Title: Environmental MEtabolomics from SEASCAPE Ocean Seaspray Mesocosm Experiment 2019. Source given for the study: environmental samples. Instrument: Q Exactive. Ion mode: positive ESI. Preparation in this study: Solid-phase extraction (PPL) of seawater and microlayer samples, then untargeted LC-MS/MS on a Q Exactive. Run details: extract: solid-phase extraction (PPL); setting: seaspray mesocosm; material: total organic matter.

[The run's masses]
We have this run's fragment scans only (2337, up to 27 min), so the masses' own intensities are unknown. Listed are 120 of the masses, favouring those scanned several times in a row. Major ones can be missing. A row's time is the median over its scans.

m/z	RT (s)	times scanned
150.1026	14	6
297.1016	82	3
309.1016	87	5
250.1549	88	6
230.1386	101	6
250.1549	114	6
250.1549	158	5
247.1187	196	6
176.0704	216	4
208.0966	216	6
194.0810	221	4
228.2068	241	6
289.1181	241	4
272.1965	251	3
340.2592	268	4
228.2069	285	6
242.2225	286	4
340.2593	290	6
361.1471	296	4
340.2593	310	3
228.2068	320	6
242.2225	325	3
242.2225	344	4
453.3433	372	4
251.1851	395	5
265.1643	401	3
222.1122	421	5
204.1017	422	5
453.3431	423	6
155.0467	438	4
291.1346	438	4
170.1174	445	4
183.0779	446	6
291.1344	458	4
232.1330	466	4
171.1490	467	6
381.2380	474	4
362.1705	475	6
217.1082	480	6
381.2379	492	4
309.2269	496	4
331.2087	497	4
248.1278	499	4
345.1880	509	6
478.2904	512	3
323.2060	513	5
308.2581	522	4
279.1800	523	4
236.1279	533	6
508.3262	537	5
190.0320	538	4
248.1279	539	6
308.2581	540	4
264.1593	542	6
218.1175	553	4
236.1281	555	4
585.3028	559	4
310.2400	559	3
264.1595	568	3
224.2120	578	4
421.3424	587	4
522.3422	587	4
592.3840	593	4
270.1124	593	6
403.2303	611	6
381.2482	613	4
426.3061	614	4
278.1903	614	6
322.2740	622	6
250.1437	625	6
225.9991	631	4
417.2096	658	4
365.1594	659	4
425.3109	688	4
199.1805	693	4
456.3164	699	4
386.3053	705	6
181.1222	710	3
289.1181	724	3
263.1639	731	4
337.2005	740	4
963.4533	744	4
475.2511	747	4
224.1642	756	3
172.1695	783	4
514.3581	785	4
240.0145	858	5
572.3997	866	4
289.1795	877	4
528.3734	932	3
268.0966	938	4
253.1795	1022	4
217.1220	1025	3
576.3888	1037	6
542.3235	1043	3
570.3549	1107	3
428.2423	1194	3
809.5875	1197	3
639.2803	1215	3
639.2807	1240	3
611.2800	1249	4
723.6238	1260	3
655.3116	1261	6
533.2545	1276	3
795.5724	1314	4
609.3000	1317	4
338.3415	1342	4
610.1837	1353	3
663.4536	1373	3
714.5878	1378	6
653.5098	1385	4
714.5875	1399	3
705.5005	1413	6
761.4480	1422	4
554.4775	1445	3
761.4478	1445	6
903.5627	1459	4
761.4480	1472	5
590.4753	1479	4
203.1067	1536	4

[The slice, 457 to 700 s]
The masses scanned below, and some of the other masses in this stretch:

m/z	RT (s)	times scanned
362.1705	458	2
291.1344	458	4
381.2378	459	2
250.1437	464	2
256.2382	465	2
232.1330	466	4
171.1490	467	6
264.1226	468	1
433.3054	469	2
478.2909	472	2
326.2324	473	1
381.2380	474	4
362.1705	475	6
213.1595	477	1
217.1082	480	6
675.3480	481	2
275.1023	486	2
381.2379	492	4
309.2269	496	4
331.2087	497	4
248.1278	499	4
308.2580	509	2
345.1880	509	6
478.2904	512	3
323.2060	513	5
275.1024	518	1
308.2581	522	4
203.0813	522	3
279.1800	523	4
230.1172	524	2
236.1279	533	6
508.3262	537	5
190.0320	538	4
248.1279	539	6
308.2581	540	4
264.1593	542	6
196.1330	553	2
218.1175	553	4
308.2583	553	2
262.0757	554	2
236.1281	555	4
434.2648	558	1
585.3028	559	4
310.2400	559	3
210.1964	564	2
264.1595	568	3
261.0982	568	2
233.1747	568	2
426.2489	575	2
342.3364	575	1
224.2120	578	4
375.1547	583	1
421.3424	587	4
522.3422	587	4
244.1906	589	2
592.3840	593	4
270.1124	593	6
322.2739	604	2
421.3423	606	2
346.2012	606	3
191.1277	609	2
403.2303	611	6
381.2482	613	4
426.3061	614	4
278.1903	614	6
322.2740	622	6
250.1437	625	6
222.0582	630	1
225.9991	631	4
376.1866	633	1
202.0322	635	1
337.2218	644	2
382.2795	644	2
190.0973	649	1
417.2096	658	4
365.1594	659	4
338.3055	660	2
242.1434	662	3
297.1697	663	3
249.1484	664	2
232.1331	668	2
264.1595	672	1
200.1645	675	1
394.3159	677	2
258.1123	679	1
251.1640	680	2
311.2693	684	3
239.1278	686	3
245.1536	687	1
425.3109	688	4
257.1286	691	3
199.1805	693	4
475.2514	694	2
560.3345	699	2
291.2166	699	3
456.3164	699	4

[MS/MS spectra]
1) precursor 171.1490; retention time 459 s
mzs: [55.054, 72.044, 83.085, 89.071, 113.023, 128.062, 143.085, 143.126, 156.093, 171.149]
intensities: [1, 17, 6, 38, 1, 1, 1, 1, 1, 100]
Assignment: C9H19N2O+; most likely C9H18N2O as [M+H]+. No structure assigned.
Candidates for C9H18N2O [M+H]+, with the chance of each:
3-Cyclohexyl-1,1-dimethylurea, CN(C)C(=O)NC1CCCCC1 (28%)
other (72%)
Fragment ions:
m/z 171.149 C9H19N2O+ (precursor)
m/z 89.071 C3H9N2O+ (loss of C6H10)
m/z 83.085 C6H11+ (loss of C3H8N2O)
m/z 72.044 C3H6NO+ (loss of C6H13N)

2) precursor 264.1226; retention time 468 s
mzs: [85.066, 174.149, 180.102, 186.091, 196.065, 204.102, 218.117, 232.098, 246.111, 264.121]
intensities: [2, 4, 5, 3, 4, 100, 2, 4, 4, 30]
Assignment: The ion is C14H18NO4+.
Fragment ions:
m/z 264.121 C14H18NO4+ (precursor)
m/z 204.102 C12H14NO2+ (loss of C2H4O2)
m/z 180.102 C10H14NO2+ (loss of C4H4O2)

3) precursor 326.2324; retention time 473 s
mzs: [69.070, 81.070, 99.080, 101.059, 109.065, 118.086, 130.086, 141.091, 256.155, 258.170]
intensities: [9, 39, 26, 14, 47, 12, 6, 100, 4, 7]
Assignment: The ion is C18H32NO4+.
Fragment ions:
m/z 258.170 C13H24NO4+ (loss of C5H8)
m/z 141.091 C8H13O2+
m/z 130.086 C6H12NO2+
m/z 118.086 C5H12NO2+
m/z 109.065 C7H9O+
m/z 101.059 C5H9O2+
m/z 99.080 C6H11O+
m/z 81.070 C6H9+
m/z 69.070 C5H9+

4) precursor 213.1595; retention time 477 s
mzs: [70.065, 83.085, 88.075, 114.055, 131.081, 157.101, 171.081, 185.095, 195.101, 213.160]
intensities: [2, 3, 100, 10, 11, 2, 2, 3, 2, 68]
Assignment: C11H21N2O2+; most likely C11H20N2O2 as [M+H]+. No structure assigned. Likely class: Oxazinanes.
Candidates for C11H20N2O2 [M+H]+, with the chance of each:
N-cyclohexylmorpholine-4-carboxamide, O=C(NC1CCCCC1)N1CCOCC1 (43%)
other (57%)
Fragment ions:
m/z 213.160 C11H21N2O2+ (precursor)
m/z 131.081 C5H11N2O2+ (loss of C6H10)
m/z 114.055 C5H8NO2+ (loss of C6H13N)
m/z 88.075 C4H10NO+

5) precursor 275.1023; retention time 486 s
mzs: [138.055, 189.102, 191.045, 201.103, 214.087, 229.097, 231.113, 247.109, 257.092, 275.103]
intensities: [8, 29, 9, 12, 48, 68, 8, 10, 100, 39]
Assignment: C14H15N2O4+; most likely C14H14N2O4 as [M+H]+. No structure assigned.
Fragment ions:
m/z 275.103 C14H15N2O4+ (precursor)
m/z 257.092 C14H13N2O3+ (loss of H2O)
m/z 231.113 C13H15N2O2+ (loss of CO2)
m/z 229.097 C13H13N2O2+ (loss of CH2O2)
m/z 214.087 C13H12NO2+ (loss of CH3NO2)
m/z 201.103 C12H13N2O+ (loss of C2H2O3)
m/z 191.045 C9H7N2O3+ (loss of C5H8O)
m/z 189.102 C11H13N2O+ (loss of C3H2O3)
m/z 138.055 C7H8NO2+

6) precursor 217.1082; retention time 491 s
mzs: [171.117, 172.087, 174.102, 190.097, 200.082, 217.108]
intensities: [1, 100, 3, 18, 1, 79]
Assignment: C11H13N4O+; most likely C11H12N4O as [M+H]+. No structure assigned.
Fragment ions:
m/z 217.108 C11H13N4O+ (precursor)
m/z 190.097 C10H12N3O+ (loss of HCN)
m/z 172.087 C10H10N3+ (loss of CH3NO)

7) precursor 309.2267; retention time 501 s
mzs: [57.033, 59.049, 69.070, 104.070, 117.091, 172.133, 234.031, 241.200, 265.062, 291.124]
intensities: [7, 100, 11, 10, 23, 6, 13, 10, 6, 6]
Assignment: C15H33O6+; most likely C15H32O6 as [M+H]+. No structure assigned. Likely class: Organooxygen compounds.
Fragment ions:
m/z 117.091 C6H13O2+
m/z 69.070 C5H9+
m/z 59.049 C3H7O+
m/z 57.033 C3H5O+

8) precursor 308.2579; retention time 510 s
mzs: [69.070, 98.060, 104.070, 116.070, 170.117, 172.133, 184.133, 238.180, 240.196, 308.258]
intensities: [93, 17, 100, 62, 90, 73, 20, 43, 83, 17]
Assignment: The ion is C19H34NO2+.
Fragment ions:
m/z 308.258 C19H34NO2+ (precursor)
m/z 240.196 C14H26NO2+ (loss of C5H8)
m/z 238.180 C14H24NO2+ (loss of C5H10)
m/z 184.133 C10H18NO2+
m/z 172.133 C9H18NO2+
m/z 170.117 C9H16NO2+
m/z 116.070 C5H10NO2+
m/z 104.070 C4H10NO2+
m/z 98.060 C5H8NO+
m/z 69.070 C5H9+

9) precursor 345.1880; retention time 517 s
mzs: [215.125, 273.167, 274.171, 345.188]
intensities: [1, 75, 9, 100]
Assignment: C15H30NaO7+; most likely C15H30O7 as [M+Na]+. No structure assigned.
Candidates for C15H30O7 [M+Na]+, with the chance of each:
CC(O)COC(C)COC(C)COC(C)COCCC(=O)O (22%)
CC(O)COC(C)COC(C)COC(C)COC(C)C(=O)O (in silico) (12%)
CCCCOCCOCCOCCOCCOCCC(=O)O (7%)
other (59%)
Fragment ions:
m/z 345.188 C15H30NaO7+ (precursor)
m/z 273.167 C12H26NaO5+ (loss of C3H4O2)

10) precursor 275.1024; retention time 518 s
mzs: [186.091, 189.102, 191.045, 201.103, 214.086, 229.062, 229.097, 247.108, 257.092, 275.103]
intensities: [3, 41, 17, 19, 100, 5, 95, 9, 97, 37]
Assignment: C14H15N2O4+; most likely C14H14N2O4 as [M+H]+. No structure assigned.
Fragment ions:
m/z 275.103 C14H15N2O4+ (precursor)
m/z 257.092 C14H13N2O3+ (loss of H2O)
m/z 247.108 C13H15N2O3+ (loss of CO)
m/z 229.097 C13H13N2O2+ (loss of CH2O2)
m/z 214.086 C13H12NO2+ (loss of CH3NO2)
m/z 201.103 C12H13N2O+ (loss of C2H2O3)
m/z 191.045 C9H7N2O3+ (loss of C5H8O)
m/z 189.102 C11H13N2O+ (loss of C3H2O3)

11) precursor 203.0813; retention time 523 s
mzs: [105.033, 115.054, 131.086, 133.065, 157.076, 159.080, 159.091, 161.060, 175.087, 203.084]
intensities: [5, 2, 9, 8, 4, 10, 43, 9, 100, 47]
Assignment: The ion is C11H11N2O2+.
Fragment ions:
m/z 175.087 C10H11N2O+ (loss of CO)
m/z 161.060 C10H9O2+ (loss of CH2N2)
m/z 159.091 C10H11N2+ (loss of CO2)
m/z 157.076 C10H9N2+ (loss of CH2O2)
m/z 133.065 C9H9O+ (loss of C2H2N2O)
m/z 131.086 C10H11+ (loss of CN2O2)
m/z 105.033 C7H5O+ (loss of C4H6N2O)

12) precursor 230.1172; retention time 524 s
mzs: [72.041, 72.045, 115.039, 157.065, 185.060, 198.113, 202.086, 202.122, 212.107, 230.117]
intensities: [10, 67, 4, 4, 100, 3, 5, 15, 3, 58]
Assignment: C14H16NO2+; most likely C14H15NO2 as [M+H]+. No structure assigned.
Fragment ions:
m/z 230.117 C14H16NO2+ (precursor)
m/z 202.122 C13H16NO+ (loss of CO)
m/z 202.086 C12H12NO2+ (loss of C2H4)
m/z 185.060 C12H9O2+ (loss of C2H7N)
m/z 72.045 C3H6NO+

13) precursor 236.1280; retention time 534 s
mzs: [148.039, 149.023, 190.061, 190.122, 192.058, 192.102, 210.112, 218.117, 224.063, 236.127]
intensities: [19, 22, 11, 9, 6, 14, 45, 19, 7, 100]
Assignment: The ion is C13H18NO3+.
Fragment ions:
m/z 236.127 C13H18NO3+ (precursor)
m/z 218.117 C13H16NO2+ (loss of H2O)
m/z 210.112 C11H16NO3+ (loss of C2H2)
m/z 192.102 C11H14NO2+ (loss of C2H4O)
m/z 190.122 C12H16NO+ (loss of CH2O2)
m/z 190.061 C11H10O3+•
m/z 149.023 C8H5O3+ (loss of C5H13N)
m/z 148.039 C8H6NO2+ (loss of C5H12O)

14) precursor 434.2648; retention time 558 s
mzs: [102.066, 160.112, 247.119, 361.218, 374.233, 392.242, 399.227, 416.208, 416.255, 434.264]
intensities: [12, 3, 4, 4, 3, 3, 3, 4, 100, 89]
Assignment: The ion is C23H36N3O5+.
Fragment ions:
m/z 434.264 C23H36N3O5+ (precursor)
m/z 416.255 C23H34N3O4+ (loss of H2O)
m/z 102.066 C3H8N3O+

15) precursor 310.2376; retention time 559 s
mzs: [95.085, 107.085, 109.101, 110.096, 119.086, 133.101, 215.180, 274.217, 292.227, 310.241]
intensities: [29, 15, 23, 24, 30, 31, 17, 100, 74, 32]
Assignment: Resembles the [M+H-H2O]+ spectrum of FA 18:2;O3 (m/z 311.2217); the precursor differs by +HN -O. Ion formula C18H32NO3+. Likely change: O replaced by NH (such as acid to amide). The formula is firmer than the structure.
Fragment ions:
m/z 310.241 C18H32NO3+ (precursor)
m/z 292.227 C18H30NO2+ (loss of H2O)
m/z 274.217 C18H28NO+ (loss of 2 H2O)
m/z 133.101 C10H13+
m/z 119.086 C9H11+
m/z 110.096 C7H12N+
m/z 109.101 C8H13+
m/z 107.085 C8H11+
m/z 95.085 C7H11+

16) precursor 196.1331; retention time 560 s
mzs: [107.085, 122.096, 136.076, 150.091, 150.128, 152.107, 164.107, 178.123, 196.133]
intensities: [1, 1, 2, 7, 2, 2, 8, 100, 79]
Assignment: The ion is C11H18NO2+.
Fragment ions:
m/z 196.133 C11H18NO2+ (precursor)
m/z 178.123 C11H16NO+ (loss of H2O)
m/z 164.107 C10H14NO+ (loss of CH4O)
m/z 150.091 C9H12NO+ (loss of C2H6O)

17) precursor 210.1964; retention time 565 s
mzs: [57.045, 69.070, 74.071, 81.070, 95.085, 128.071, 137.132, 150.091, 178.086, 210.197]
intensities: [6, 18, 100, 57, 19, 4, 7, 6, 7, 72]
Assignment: C12H24N3+; most likely C12H23N3 as [M+H]+. No structure assigned.
Candidates for C12H23N3 [M+H]+, with the chance of each:
CC(C)=CCCC(C)=CCN(C)C(=N)N (in silico) (21%)
other (79%)
Fragment ions:
m/z 210.197 C12H24N3+ (precursor)
m/z 137.132 C10H17+ (loss of C2H7N3)
m/z 95.085 C7H11+
m/z 81.070 C6H9+
m/z 69.070 C5H9+
m/z 57.045 C2H5N2+

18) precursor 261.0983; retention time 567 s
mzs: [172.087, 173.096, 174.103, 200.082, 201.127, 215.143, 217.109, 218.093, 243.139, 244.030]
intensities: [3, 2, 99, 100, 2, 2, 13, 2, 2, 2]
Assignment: C12H13N4O3+; most likely C12H12N4O3 as [M+H]+. No structure assigned.
Fragment ions:
m/z 217.109 C11H13N4O+ (loss of CO2)
m/z 200.082 C11H10N3O+ (loss of CH3NO2)
m/z 174.103 C10H12N3+ (loss of C2HNO3)

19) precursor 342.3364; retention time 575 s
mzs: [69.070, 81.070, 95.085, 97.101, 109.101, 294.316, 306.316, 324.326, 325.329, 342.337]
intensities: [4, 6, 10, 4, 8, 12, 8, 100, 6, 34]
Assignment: The ion is C21H44NO2+.
Fragment ions:
m/z 342.337 C21H44NO2+ (precursor)
m/z 324.326 C21H42NO+ (loss of H2O)
m/z 306.316 C21H40N+ (loss of 2 H2O)
m/z 294.316 C20H40N+ (loss of CH4O2)
m/z 109.101 C8H13+
m/z 95.085 C7H11+
m/z 81.070 C6H9+

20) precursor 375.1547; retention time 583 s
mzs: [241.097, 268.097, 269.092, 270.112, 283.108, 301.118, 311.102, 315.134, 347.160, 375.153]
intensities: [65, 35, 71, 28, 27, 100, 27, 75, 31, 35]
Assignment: C19H23N2O6+; most likely C19H22N2O6 as [M+H]+. No structure assigned.
Fragment ions:
m/z 375.153 C19H23N2O6+ (precursor)
m/z 347.160 C18H23N2O5+ (loss of CO)
m/z 315.134 C17H19N2O4+ (loss of C2H4O2)
m/z 311.102 C17H15N2O4+
m/z 301.118 C16H17N2O4+ (loss of C3H6O2)
m/z 283.108 C16H15N2O3+ (loss of C3H8O3)
m/z 270.112 C16H16NO3+
m/z 269.092 C15H13N2O3+
m/z 268.097 C16H14NO3+
m/z 241.097 C14H13N2O2+

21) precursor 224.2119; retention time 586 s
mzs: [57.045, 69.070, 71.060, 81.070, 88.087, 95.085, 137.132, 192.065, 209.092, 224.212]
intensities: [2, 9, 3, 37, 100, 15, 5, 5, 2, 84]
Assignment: C13H26N3+; most likely C13H25N3 as [M+H]+. No structure assigned.
Fragment ions:
m/z 224.212 C13H26N3+ (precursor)
m/z 137.132 C10H17+ (loss of C3H9N3)
m/z 95.085 C7H11+
m/z 88.087 C3H10N3+
m/z 81.070 C6H9+
m/z 69.070 C5H9+

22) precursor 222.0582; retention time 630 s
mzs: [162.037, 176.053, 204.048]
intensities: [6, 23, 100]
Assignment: C11H12NO2S+; most likely C11H11NO2S as [M+H]+. No structure assigned.
Candidates for C11H11NO2S [M+H]+, with the chance of each:
4-(1,3-benzothiazol-2-yl)butanoic acid, O=C(O)CCCc1nc2ccccc2s1 (25%)
other (75%)
Fragment ions:
m/z 204.048 C11H10NOS+ (loss of H2O)
m/z 176.053 C10H10NS+ (loss of CH2O2)
m/z 162.037 C9H8NS+ (loss of C2H4O2)

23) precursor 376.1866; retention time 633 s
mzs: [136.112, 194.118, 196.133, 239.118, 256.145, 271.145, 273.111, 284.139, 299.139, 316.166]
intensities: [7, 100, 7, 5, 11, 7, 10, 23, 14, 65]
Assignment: The ion is C19H26N3O5+.
Fragment ions:
m/z 316.166 C17H22N3O3+ (loss of C2H4O2)
m/z 299.139 C17H19N2O3+ (loss of C2H7NO2)
m/z 284.139 C16H18N3O2+ (loss of C3H8O3)
m/z 273.111 C16H17O4+
m/z 271.145 C16H19N2O2+
m/z 256.145 C15H18N3O+
m/z 239.118 C15H15N2O+
m/z 196.133 C11H18NO2+
m/z 194.118 C11H16NO2+
m/z 136.112 C9H14N+

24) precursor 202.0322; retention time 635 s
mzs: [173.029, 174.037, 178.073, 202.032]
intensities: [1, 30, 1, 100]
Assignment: C11H8NOS+; most likely C11H7NOS as [M+H]+. No structure assigned.
Candidates for C11H7NOS [M+H]+, with the chance of each:
2-(furan-2-yl)-1,3-benzothiazole, c1coc(-c2nc3ccccc3s2)c1 (15%)
other (85%)
Fragment ions:
m/z 202.032 C11H8NOS+ (precursor)
m/z 174.037 C10H8NS+ (loss of CO)

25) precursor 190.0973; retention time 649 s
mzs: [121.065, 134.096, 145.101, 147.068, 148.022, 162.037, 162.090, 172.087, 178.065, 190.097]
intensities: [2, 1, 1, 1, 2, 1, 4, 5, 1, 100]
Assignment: The ion is C10H12N3O+.
Fragment ions:
m/z 190.097 C10H12N3O+ (precursor)
m/z 172.087 C10H10N3+ (loss of H2O)
m/z 147.068 C9H9NO+•
m/z 134.096 C9H12N+ (loss of CN2O)
m/z 121.065 C8H9O+ (loss of C2H3N3)

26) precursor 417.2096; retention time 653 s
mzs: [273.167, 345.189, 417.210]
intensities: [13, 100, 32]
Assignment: C18H34NaO9+; most likely C18H34O9 as [M+Na]+. No structure assigned. Likely class: Carboxylic acids and derivatives.
Candidates for C18H34O9 [M+Na]+, with the chance of each:
O=C(O)CCOCCCOCCCOCCCOCCCOCCC(=O)O (in silico) (15%)
C=CCOCCOCCOCCOCCOCCOCCOCCC(=O)O (8%)
other (77%)
Fragment ions:
m/z 417.210 C18H34NaO9+ (precursor)
m/z 345.189 C15H30NaO7+ (loss of C3H4O2)
m/z 273.167 C12H26NaO5+

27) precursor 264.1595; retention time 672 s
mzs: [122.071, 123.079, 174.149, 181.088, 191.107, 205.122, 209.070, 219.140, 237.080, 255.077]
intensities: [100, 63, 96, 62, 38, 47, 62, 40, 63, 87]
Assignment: Ion formula probably C15H22NO3+.

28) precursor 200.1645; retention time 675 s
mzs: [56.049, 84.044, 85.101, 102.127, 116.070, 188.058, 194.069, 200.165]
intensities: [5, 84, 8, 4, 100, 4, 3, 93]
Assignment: C11H22NO2+; most likely C11H21NO2 as [M+H]+. No structure assigned.
Fragment ions:
m/z 200.165 C11H22NO2+ (precursor)
m/z 116.070 C5H10NO2+ (loss of C6H12)
m/z 85.101 C6H13+
m/z 84.044 C4H6NO+
m/z 56.049 C3H6N+

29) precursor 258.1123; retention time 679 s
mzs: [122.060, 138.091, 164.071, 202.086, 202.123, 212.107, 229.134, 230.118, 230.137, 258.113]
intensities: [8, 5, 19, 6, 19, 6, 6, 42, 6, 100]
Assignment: The ion is C15H16NO3+.
Fragment ions:
m/z 258.113 C15H16NO3+ (precursor)
m/z 230.118 C14H16NO2+ (loss of CO)
m/z 212.107 C14H14NO+ (loss of CH2O2)
m/z 202.123 C13H16NO+ (loss of C2O2)
m/z 202.086 C12H12NO2+ (loss of C3H4O)
m/z 164.071 C9H10NO2+ (loss of C6H6O)
m/z 138.091 C8H12NO+
m/z 122.060 C7H8NO+

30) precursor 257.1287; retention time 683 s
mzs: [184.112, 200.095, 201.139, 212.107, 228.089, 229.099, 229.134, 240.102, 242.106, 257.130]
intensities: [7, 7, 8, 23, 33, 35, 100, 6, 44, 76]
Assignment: The ion is C15H17N2O2+.
Fragment ions:
m/z 257.130 C15H17N2O2+ (precursor)
m/z 242.106 C14H14N2O2+•
m/z 240.102 C15H14NO2+ (loss of NH3)
m/z 229.134 C14H17N2O+ (loss of CO)
m/z 228.089 C13H12N2O2+•
m/z 212.107 C14H14NO+ (loss of CH3NO)
m/z 201.139 C13H17N2+ (loss of C2O2)
m/z 184.112 C13H14N+ (loss of C2H3NO2)

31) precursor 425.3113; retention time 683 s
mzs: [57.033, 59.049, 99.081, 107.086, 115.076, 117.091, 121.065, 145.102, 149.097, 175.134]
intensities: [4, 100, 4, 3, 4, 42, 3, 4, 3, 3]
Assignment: Neutral formula C21H44O8 ([M+H]+); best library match PPG (7), SMILES CC(O)COC(C)COC(C)COC(C)COC(C)COC(C)COC(C)CO. Class: Organooxygen compounds.
Fragment ions:
m/z 175.134 C9H19O3+
m/z 117.091 C6H13O2+
m/z 99.081 C6H11O+
m/z 59.049 C3H7O+
m/z 57.033 C3H5O+

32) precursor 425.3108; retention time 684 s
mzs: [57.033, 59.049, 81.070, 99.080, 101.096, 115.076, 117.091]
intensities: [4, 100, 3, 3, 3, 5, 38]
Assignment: [M+H]+ of PPG (7) (C21H44O8); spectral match. CC(O)COC(C)COC(C)COC(C)COC(C)COC(C)COC(C)CO.
Fragment ions:
m/z 117.091 C6H13O2+
m/z 115.076 C6H11O2+
m/z 99.080 C6H11O+
m/z 59.049 C3H7O+
m/z 57.033 C3H5O+

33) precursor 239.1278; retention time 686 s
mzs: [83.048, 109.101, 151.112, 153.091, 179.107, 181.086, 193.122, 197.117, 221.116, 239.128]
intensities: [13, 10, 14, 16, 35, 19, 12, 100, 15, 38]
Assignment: C13H19O4+; most likely C13H18O4 as [M+H]+. No structure assigned.
Fragment ions:
m/z 239.128 C13H19O4+ (precursor)
m/z 221.116 C13H17O3+ (loss of H2O)
m/z 197.117 C11H17O3+ (loss of C2H2O)
m/z 193.122 C12H17O2+ (loss of CH2O2)
m/z 181.086 C10H13O3+ (loss of C3H6O)
m/z 179.107 C11H15O2+ (loss of C2H4O2)
m/z 153.091 C9H13O2+ (loss of C4H6O2)
m/z 151.112 C10H15O+ (loss of C3H4O3)
m/z 109.101 C8H13+

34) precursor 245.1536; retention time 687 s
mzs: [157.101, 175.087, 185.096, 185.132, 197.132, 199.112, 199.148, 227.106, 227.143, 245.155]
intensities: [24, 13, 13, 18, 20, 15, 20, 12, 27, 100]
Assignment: Precursor loses H2O to 227.143, CH2O2 to 199.148, C2H6O to 199.112, C2H4O2 to 185.132. Ranked ion formulas (unconfirmed): C16H21O2+ 0.95. If C16H21O2+: fragments: 227.143 C16H19O+, 199.148 C15H19+, 199.112 C14H15O+, 197.132 C15H17+, 185.132 C14H17+, 185.096 C13H13O+, 157.101 C12H13+. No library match.

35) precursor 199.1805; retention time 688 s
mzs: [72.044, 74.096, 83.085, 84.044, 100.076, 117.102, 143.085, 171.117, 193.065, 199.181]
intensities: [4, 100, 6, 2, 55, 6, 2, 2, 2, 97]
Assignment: C11H23N2O+; most likely C11H22N2O as [M+H]+. No structure assigned. Likely class: Organic carbonic acids and derivatives.
Candidates for C11H22N2O [M+H]+, with the chance of each:
3-cyclohexyl-1,1-diethylurea, CCN(CC)C(=O)NC1CCCCC1 (20%)
other (80%)
Fragment ions:
m/z 199.181 C11H23N2O+ (precursor)
m/z 117.102 C5H13N2O+ (loss of C6H10)
m/z 100.076 C5H10NO+ (loss of C6H13N)
m/z 83.085 C6H11+
m/z 74.096 C4H12N+
m/z 72.044 C3H6NO+

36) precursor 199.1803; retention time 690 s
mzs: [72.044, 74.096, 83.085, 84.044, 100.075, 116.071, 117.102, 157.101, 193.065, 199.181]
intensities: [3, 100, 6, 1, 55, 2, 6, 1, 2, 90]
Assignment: C11H23N2O+; most likely C11H22N2O as [M+H]+. No structure assigned. Likely class: Organic carbonic acids and derivatives.
Candidates for C11H22N2O [M+H]+, with the chance of each:
3-cyclohexyl-1,1-diethylurea, CCN(CC)C(=O)NC1CCCCC1 (20%)
other (80%)
Fragment ions:
m/z 199.181 C11H23N2O+ (precursor)
m/z 117.102 C5H13N2O+ (loss of C6H10)
m/z 100.075 C5H10NO+ (loss of C6H13N)
m/z 83.085 C6H11+
m/z 74.096 C4H12N+

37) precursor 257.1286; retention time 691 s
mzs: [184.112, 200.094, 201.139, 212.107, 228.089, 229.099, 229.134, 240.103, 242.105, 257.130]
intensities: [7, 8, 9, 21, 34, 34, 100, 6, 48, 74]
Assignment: The ion is C15H17N2O2+.
Fragment ions:
m/z 257.130 C15H17N2O2+ (precursor)
m/z 242.105 C14H14N2O2+•
m/z 240.103 C15H14NO2+ (loss of NH3)
m/z 229.134 C14H17N2O+ (loss of CO)
m/z 228.089 C13H12N2O2+•
m/z 212.107 C14H14NO+ (loss of CH3NO)
m/z 201.139 C13H17N2+ (loss of C2O2)
m/z 184.112 C13H14N+ (loss of C2H3NO2)

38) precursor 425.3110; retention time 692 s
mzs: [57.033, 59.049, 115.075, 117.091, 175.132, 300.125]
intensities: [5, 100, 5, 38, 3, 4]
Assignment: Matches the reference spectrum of PPG (7). Formula C21H44O8, ion [M+H]+, structure C(C)(COC(C)COC(C)COC(C)COC(C)COC(C)CO)OCC(C)O.
Fragment ions:
m/z 175.132 C9H19O3+
m/z 117.091 C6H13O2+
m/z 115.075 C6H11O2+
m/z 59.049 C3H7O+
m/z 57.033 C3H5O+

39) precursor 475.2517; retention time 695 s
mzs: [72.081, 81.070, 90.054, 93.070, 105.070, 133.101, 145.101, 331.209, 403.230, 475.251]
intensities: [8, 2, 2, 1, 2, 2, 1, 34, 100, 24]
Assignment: C21H40NaO10+; most likely C21H40O10 as [M+Na]+. No structure assigned. Likely class: Carboxylic acids and derivatives.
Fragment ions:
m/z 475.251 C21H40NaO10+ (precursor)
m/z 403.230 C18H36NaO8+ (loss of C3H4O2)
m/z 331.209 C15H32NaO6+

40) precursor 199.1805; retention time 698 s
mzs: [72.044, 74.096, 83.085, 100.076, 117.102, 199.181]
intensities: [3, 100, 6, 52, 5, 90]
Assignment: C11H23N2O+; most likely C11H22N2O as [M+H]+. No structure assigned.
Candidates for C11H22N2O [M+H]+, with the chance of each:
3-cyclohexyl-1,1-diethylurea, CCN(CC)C(=O)NC1CCCCC1 (20%)
other (80%)
Fragment ions:
m/z 199.181 C11H23N2O+ (precursor)
m/z 117.102 C5H13N2O+ (loss of C6H10)
m/z 100.076 C5H10NO+ (loss of C6H13N)
m/z 83.085 C6H11+
m/z 74.096 C4H12N+

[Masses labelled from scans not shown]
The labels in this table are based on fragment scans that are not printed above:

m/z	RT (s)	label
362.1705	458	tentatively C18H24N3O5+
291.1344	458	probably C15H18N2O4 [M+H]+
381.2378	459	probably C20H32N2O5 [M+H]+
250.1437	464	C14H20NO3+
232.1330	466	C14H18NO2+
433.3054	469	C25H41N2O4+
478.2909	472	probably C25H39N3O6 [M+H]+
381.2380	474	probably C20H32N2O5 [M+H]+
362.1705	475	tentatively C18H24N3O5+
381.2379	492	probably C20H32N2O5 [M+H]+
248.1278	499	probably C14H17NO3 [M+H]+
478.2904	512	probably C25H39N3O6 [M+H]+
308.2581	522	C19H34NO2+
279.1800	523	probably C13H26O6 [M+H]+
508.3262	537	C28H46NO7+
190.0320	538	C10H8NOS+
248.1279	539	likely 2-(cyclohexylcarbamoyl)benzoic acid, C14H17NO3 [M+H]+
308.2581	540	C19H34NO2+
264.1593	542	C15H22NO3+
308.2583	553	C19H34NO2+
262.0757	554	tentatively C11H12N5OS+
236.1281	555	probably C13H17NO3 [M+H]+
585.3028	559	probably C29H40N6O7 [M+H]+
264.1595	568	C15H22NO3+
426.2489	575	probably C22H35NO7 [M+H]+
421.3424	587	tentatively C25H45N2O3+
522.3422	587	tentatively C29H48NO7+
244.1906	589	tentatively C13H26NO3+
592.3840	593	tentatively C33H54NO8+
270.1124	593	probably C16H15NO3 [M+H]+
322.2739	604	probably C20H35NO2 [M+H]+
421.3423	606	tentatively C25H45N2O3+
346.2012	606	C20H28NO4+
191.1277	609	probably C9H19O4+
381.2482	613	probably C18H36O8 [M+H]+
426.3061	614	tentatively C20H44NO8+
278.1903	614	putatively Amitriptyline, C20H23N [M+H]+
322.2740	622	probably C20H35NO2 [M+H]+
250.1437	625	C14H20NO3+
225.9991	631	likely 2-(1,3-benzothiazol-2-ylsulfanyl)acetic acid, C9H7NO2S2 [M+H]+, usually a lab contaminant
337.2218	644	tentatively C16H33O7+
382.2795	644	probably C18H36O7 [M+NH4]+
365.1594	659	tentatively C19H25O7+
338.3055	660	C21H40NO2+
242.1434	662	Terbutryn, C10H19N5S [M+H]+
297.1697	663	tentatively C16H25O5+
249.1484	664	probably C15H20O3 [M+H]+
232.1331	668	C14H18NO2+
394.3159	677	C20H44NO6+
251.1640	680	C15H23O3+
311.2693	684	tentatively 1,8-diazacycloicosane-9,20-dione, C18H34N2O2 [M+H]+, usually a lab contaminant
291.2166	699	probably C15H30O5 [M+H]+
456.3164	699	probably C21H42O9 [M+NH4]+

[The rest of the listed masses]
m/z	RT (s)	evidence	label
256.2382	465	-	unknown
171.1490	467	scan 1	probably C9H18N2O [M+H]+
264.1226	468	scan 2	C14H18NO4+
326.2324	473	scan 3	C18H32NO4+
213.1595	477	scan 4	probably C11H20N2O2 [M+H]+
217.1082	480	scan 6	probably C11H12N4O [M+H]+
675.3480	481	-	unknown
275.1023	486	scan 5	probably C14H14N2O4 [M+H]+
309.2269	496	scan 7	probably C15H32O6 [M+H]+
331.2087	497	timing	probably [M+Na]+ of the molecule that gives 309.2269 (C15H32O6)
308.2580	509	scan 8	C19H34NO2+
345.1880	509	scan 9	probably C15H30O7 [M+Na]+
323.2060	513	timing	probably [M+H]+ of the molecule that gives 345.1880 (C15H30O7)
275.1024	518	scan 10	probably C14H14N2O4 [M+H]+
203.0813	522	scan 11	C11H11N2O2+
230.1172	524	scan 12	probably C14H15NO2 [M+H]+
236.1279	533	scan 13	C13H18NO3+
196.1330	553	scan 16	C11H18NO2+
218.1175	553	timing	probably [M+H-H2O]+ of the molecule that gives 236.1281 (C13H17NO3)
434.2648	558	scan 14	C23H36N3O5+
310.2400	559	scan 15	C18H32NO3+
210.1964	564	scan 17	probably C12H23N3 [M+H]+
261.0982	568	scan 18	probably C12H12N4O3 [M+H]+
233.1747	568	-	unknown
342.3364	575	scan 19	C21H44NO2+
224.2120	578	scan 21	probably C13H25N3 [M+H]+
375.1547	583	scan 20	probably C19H22N2O6 [M+H]+
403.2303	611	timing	probably [M+Na]+ of the molecule that gives 381.2482 (C18H36O8)
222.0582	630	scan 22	probably C11H11NO2S [M+H]+
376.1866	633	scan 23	C19H26N3O5+
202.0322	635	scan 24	probably C11H7NOS [M+H]+
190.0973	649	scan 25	C10H12N3O+
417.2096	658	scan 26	probably C18H34O9 [M+Na]+
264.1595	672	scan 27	tentatively C15H22NO3+
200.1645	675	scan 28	probably C11H21NO2 [M+H]+
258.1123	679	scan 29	C15H16NO3+
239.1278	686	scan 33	probably C13H18O4 [M+H]+
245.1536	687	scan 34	unknown
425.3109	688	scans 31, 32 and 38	putatively PPG (7), C21H44O8 [M+H]+, usually a lab contaminant
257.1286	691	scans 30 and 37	C15H17N2O2+
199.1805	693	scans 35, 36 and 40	probably C11H22N2O [M+H]+
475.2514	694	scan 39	probably C21H40O10 [M+Na]+
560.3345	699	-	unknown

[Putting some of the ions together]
- At 496 s, 2 masses probably come from one molecule, C15H32O6: 309.2269 [M+H]+ and 331.2087 [M+Na]+.
- At 509 s, 2 masses probably come from one molecule, C15H30O7: 345.1880 [M+Na]+ and 323.2060 [M+H]+.
- At 555 s, 2 masses probably come from one molecule, C13H17NO3: 236.1281 [M+H]+ and 218.1175 [M+H-H2O]+.
- At 613 s, 2 masses probably come from one molecule, C18H36O8: 381.2482 [M+H]+ and 403.2303 [M+Na]+.